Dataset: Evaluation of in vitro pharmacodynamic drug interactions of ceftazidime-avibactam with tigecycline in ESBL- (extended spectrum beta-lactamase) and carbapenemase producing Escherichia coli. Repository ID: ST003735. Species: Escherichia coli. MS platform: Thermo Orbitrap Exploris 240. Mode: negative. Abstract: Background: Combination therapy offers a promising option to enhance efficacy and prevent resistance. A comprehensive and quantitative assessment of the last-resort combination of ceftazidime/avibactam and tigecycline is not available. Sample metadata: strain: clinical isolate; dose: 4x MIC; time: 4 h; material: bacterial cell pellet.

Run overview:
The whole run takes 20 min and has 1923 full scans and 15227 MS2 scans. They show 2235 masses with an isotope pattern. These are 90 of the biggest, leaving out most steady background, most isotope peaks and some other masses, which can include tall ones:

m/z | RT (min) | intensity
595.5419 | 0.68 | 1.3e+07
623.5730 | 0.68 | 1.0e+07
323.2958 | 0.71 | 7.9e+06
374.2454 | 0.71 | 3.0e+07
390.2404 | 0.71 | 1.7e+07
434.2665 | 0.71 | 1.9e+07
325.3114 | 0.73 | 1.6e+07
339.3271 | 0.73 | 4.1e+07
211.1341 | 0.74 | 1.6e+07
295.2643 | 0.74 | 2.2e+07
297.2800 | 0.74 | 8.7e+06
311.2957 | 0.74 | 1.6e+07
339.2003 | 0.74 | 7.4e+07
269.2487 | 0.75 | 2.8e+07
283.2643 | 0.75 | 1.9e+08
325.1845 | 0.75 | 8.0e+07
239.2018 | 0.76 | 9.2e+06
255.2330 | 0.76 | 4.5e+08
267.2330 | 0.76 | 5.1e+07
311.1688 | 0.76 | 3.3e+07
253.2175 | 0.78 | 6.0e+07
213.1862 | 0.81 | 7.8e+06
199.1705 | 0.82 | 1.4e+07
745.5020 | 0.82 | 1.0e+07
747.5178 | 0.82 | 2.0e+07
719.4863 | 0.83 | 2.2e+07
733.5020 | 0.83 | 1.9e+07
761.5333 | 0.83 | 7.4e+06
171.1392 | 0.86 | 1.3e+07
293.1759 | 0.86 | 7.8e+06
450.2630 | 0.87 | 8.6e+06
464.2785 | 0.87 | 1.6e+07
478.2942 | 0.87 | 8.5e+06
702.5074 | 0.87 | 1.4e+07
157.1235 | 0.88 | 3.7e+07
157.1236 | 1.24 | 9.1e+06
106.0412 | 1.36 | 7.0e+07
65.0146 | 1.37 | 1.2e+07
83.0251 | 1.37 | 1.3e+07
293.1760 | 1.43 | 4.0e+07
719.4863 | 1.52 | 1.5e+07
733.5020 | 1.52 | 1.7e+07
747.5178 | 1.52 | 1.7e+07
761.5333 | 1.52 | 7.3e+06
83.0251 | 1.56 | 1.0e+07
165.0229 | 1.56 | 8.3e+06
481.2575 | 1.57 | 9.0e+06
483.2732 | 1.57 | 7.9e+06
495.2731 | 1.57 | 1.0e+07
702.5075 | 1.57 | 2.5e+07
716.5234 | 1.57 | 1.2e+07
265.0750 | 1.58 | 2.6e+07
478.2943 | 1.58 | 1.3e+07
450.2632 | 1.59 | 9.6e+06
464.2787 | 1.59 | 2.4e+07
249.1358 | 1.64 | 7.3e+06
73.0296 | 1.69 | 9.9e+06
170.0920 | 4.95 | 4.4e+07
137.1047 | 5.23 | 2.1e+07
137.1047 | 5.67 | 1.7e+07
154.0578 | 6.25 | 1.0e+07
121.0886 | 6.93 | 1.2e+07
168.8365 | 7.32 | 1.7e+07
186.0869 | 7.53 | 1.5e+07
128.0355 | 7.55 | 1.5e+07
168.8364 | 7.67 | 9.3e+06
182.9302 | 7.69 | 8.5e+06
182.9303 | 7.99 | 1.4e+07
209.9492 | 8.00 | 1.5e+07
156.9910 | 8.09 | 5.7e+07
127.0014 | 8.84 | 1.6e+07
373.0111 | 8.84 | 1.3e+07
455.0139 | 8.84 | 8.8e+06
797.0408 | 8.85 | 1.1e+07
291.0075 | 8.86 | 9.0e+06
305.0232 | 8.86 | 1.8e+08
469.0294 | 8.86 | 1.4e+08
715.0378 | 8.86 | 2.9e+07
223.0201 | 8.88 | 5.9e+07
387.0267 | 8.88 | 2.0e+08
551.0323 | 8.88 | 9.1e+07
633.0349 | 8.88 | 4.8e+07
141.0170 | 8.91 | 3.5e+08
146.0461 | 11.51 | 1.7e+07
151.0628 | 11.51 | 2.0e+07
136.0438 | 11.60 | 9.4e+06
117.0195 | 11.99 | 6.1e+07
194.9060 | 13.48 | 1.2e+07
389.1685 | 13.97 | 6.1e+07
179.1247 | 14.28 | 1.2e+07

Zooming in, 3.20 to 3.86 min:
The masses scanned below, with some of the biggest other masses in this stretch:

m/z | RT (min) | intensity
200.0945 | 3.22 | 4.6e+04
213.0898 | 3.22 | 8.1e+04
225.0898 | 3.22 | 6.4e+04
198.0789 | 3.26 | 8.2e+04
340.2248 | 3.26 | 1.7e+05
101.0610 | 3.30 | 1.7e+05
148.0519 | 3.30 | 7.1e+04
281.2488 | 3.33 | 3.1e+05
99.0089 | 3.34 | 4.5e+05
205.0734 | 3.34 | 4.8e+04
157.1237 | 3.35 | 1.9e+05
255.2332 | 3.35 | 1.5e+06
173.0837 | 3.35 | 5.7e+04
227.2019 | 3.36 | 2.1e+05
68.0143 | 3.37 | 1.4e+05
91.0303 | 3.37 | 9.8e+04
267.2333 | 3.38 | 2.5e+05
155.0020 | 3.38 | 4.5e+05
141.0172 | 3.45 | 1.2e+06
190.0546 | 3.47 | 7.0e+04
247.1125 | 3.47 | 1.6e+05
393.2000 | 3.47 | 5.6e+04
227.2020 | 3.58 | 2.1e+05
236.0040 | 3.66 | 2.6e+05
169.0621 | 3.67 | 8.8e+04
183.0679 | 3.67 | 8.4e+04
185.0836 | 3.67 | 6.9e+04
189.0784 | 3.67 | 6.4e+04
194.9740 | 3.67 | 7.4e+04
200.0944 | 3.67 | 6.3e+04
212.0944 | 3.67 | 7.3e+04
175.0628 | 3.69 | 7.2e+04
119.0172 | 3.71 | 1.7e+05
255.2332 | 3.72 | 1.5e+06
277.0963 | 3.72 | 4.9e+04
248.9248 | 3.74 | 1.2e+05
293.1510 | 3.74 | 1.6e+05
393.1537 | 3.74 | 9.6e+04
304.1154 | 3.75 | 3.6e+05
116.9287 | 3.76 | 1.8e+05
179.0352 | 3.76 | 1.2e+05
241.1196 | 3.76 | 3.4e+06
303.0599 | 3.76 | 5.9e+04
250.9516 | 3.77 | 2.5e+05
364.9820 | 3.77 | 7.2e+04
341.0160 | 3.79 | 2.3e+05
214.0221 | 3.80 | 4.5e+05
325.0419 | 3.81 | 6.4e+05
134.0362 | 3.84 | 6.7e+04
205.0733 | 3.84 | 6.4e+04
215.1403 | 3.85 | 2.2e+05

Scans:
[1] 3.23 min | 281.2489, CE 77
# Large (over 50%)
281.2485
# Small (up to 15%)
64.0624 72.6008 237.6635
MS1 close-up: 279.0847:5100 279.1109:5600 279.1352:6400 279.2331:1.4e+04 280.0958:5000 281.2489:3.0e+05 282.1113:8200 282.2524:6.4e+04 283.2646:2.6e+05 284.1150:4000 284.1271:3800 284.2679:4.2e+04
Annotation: The ion is C18H33O2-. A better scan would help confirm this.

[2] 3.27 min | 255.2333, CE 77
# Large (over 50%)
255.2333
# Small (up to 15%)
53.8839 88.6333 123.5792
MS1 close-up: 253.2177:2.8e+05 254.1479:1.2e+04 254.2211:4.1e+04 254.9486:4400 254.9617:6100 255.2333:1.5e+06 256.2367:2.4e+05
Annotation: Tentative composition C16H31O2-. A better scan would help confirm this.

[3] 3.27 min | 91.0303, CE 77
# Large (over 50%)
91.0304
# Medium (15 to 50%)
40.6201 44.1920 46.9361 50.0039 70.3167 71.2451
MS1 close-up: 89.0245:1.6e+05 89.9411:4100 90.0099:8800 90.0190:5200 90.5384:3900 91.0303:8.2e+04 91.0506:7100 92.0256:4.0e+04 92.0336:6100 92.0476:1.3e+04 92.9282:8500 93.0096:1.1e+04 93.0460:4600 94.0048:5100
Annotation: The ion is C5H3N2-. A better scan would help confirm this.

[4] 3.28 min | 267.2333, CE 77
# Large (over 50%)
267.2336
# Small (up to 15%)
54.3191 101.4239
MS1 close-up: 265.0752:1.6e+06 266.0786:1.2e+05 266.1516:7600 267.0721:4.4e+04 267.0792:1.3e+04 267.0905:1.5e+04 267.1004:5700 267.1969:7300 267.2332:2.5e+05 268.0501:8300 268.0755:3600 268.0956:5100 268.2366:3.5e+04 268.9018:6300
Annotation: Tentative composition C17H31O2-. A better scan would help confirm this.

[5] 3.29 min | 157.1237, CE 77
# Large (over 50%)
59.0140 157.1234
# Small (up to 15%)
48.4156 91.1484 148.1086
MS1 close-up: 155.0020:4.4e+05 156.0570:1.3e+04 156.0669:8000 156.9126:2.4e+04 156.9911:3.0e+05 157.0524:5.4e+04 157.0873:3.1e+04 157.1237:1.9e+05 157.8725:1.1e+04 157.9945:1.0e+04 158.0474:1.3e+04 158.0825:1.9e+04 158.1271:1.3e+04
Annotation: Likely formula C9H18O2 ([M-H]-, ion C9H17O2-). A better scan would help confirm this. The spectrum may be mixed.
Peak formulas, by exact mass: 59.0140 C2H3O2- loss of C7H14 | 157.1234 C9H17O2- precursor
Structure candidates for C9H18O2 [M-H]-, most likely first: 26% Heptyl acetate, CCCCCCCOC(C)=O | 74% other

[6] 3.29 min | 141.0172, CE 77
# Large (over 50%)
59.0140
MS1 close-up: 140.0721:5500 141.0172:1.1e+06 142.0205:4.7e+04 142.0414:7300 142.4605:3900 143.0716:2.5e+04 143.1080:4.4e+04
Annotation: Tentative composition C4H6NaO4-. Another ion of the same compound would help confirm this.
Peak formulas, by exact mass: 59.0140 C2H3O2- loss of C2H3NaO2

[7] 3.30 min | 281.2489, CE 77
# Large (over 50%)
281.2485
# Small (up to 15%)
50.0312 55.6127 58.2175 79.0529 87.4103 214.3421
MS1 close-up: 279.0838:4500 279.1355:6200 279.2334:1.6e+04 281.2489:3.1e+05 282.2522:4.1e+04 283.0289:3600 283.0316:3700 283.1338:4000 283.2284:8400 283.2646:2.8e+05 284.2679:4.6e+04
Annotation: The ion is C18H33O2-. A better scan would help confirm this.

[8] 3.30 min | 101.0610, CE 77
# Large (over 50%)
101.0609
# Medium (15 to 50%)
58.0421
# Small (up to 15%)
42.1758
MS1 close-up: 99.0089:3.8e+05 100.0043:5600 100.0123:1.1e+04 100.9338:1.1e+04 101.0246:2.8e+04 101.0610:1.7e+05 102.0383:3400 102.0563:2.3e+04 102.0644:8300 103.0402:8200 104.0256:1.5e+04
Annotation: Tentative composition C5H9O2-. A better scan would help confirm this.
Structure candidates for C5H10O2 [M-H]-, most likely first: 28% 2-methylbutanoate, CCC(C)C(=O)O | 7% isovalerate, CC(C)CC(=O)O | 4% Pivalic acid, CC(C)(C)C(=O)O | 61% other

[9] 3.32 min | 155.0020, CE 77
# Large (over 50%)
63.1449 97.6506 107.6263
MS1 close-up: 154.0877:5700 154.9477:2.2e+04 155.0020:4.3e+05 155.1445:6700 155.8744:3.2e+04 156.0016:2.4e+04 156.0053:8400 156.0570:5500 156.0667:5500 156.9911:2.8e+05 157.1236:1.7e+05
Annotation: Tentative composition C3H7O5S-. A better scan would help confirm this. Much of the strong signal is not assigned to this ion.

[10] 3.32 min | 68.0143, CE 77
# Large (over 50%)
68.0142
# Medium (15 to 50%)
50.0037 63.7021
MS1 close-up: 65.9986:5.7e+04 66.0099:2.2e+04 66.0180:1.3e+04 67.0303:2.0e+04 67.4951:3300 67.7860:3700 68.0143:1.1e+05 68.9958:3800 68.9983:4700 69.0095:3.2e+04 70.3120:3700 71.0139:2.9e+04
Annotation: Likely formula C3H3NO ([M-H]-, ion C3H2NO-). A better scan would help confirm this.
Peak formulas, by exact mass: 50.0037 C3N- loss of H2O | 68.0142 C3H2NO- precursor

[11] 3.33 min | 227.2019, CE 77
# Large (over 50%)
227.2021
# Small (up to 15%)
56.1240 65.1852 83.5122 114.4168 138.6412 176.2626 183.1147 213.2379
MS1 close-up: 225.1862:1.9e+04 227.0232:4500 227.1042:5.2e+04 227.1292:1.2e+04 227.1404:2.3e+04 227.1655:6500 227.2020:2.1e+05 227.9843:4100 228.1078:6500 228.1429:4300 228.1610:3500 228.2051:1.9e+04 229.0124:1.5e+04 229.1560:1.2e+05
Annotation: The ion is C14H27O2-. A better scan would help confirm this.

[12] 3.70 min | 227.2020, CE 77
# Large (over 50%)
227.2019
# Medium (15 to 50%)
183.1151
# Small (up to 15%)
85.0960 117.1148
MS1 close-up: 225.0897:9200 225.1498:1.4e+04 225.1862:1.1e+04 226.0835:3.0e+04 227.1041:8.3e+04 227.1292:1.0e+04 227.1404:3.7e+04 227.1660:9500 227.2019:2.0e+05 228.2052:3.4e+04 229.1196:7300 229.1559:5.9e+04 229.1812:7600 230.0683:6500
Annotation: Tentative composition C14H27O2-.

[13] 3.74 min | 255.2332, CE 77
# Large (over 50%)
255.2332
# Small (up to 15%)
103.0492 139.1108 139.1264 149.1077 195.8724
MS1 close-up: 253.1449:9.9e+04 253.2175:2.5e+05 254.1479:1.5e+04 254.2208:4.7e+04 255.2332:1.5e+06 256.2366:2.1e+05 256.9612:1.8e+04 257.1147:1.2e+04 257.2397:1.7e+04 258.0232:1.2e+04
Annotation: Tentative composition C16H31O2-. May be an in-source fragment.

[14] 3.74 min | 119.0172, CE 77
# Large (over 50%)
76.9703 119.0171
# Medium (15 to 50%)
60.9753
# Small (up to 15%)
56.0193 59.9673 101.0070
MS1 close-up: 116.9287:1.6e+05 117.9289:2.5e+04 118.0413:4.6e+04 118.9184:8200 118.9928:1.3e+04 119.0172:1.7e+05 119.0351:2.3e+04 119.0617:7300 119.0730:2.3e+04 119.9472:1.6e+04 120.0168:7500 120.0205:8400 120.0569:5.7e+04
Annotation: Tentative composition C4H7O2S-.
Peak formulas, by exact mass: 60.9753 CHOS- loss of C3H6O | 76.9703 CHO2S- loss of C3H6 | 101.0070 C4H5OS- loss of H2O | 119.0171 C4H7O2S- precursor

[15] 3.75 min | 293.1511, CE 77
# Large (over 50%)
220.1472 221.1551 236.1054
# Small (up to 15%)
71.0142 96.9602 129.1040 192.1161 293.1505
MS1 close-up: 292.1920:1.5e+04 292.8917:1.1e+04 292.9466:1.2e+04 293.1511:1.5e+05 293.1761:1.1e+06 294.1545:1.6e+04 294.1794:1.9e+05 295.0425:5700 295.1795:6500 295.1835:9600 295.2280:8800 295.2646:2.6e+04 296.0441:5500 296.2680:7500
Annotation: Ranked ion formulas (unconfirmed): C15H21N2O4-, score 0.95. If right, neutral C15H22N2O4, [M-H]-. Under C15H21N2O4-: assigned ions: 221.1551 C14H21O2-, 129.1040 C6H13N2O-, 71.0142 C3H3O2-. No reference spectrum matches. The spectrum may be mixed.

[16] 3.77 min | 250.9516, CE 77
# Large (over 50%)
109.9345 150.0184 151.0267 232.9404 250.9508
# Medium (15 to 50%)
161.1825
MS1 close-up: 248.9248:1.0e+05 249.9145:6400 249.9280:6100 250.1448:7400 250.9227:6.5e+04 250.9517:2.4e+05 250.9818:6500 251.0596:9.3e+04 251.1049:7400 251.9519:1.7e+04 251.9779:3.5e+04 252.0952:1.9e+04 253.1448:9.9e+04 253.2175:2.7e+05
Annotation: Likely inorganic or metal-containing ion. A better scan would help confirm this.

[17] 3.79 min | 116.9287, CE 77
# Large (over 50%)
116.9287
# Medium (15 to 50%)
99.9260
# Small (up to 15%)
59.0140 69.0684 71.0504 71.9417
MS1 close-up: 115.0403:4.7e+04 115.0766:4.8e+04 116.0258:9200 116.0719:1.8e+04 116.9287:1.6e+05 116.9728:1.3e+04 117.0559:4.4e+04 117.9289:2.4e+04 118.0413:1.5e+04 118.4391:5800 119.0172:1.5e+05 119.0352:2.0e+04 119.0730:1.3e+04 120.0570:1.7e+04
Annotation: No formula scored well. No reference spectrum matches.

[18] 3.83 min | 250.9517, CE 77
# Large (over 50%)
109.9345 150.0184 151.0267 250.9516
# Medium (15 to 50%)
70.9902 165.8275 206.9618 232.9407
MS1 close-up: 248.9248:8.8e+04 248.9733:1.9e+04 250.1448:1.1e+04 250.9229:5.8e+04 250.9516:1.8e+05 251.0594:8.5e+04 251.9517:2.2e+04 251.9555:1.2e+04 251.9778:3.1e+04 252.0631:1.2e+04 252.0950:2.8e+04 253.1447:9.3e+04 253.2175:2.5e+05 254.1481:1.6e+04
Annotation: Likely inorganic or metal-containing ion. A better scan would help confirm this.

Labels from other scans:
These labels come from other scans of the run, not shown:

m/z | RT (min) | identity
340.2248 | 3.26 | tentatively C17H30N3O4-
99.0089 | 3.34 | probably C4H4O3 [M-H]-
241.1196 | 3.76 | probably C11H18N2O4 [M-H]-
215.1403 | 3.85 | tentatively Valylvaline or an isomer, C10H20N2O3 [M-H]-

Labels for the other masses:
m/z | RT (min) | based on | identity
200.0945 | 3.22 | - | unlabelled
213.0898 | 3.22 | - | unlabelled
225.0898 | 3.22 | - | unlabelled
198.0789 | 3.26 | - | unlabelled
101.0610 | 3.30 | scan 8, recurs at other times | tentatively C5H9O2- (perhaps background, or a peak's tail)
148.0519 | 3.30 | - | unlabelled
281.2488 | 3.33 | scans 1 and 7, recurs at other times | probably C18H33O2- (perhaps background, or a peak's tail)
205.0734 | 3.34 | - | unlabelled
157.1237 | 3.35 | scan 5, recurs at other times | probably C9H18O2 [M-H]- (the spectrum may be mixed) (perhaps background, or a peak's tail)
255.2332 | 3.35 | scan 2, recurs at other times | tentatively C16H31O2- (perhaps background, or a peak's tail)
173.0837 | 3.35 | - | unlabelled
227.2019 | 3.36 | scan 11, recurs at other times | probably C14H27O2- (perhaps background, or a peak's tail)
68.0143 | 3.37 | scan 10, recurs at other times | probably C3H3NO [M-H]- (perhaps background, or a peak's tail)
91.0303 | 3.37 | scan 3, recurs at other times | probably C5H3N2- (perhaps background, or a peak's tail)
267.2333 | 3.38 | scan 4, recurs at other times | tentatively C17H31O2- (perhaps background, or a peak's tail)
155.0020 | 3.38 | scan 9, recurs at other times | tentatively C3H7O5S- (the spectrum may be mixed) (perhaps background, or a peak's tail)
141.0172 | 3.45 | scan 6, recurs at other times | tentatively C4H6NaO4- (perhaps background, or a peak's tail)
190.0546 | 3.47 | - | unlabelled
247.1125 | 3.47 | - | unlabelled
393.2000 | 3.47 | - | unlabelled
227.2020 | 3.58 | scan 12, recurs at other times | tentatively C14H27O2- (perhaps background, or a peak's tail)
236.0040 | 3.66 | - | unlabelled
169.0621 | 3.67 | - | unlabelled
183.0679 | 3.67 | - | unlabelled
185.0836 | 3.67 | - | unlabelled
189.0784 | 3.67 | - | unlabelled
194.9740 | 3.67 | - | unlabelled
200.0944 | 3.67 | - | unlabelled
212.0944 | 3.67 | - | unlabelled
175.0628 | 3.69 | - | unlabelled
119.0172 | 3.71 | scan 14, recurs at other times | tentatively C4H7O2S- (perhaps background, or a peak's tail)
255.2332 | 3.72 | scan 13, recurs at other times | tentatively C16H31O2- (perhaps background, or a peak's tail)
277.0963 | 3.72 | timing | probably [M+Cl]- of the molecule that gives 241.1196 (C11H18N2O4)
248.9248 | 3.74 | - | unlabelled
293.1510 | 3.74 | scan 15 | unlabelled
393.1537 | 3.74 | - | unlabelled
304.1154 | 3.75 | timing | probably [M+NO3]- of the molecule that gives 241.1196 (C11H18N2O4)
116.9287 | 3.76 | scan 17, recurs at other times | unlabelled (perhaps background, or a peak's tail)
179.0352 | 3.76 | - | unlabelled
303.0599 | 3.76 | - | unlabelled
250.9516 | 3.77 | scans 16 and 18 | probably an inorganic or metal-containing ion
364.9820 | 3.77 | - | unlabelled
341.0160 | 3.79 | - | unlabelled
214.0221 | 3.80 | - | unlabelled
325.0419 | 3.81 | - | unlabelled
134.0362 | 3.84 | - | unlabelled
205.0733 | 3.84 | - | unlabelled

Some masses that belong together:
- At 3.76 min, 3 masses probably come from one molecule, C11H18N2O4: 241.1196 [M-H]-, 277.0963 [M+Cl]- and 304.1154 [M+NO3]-.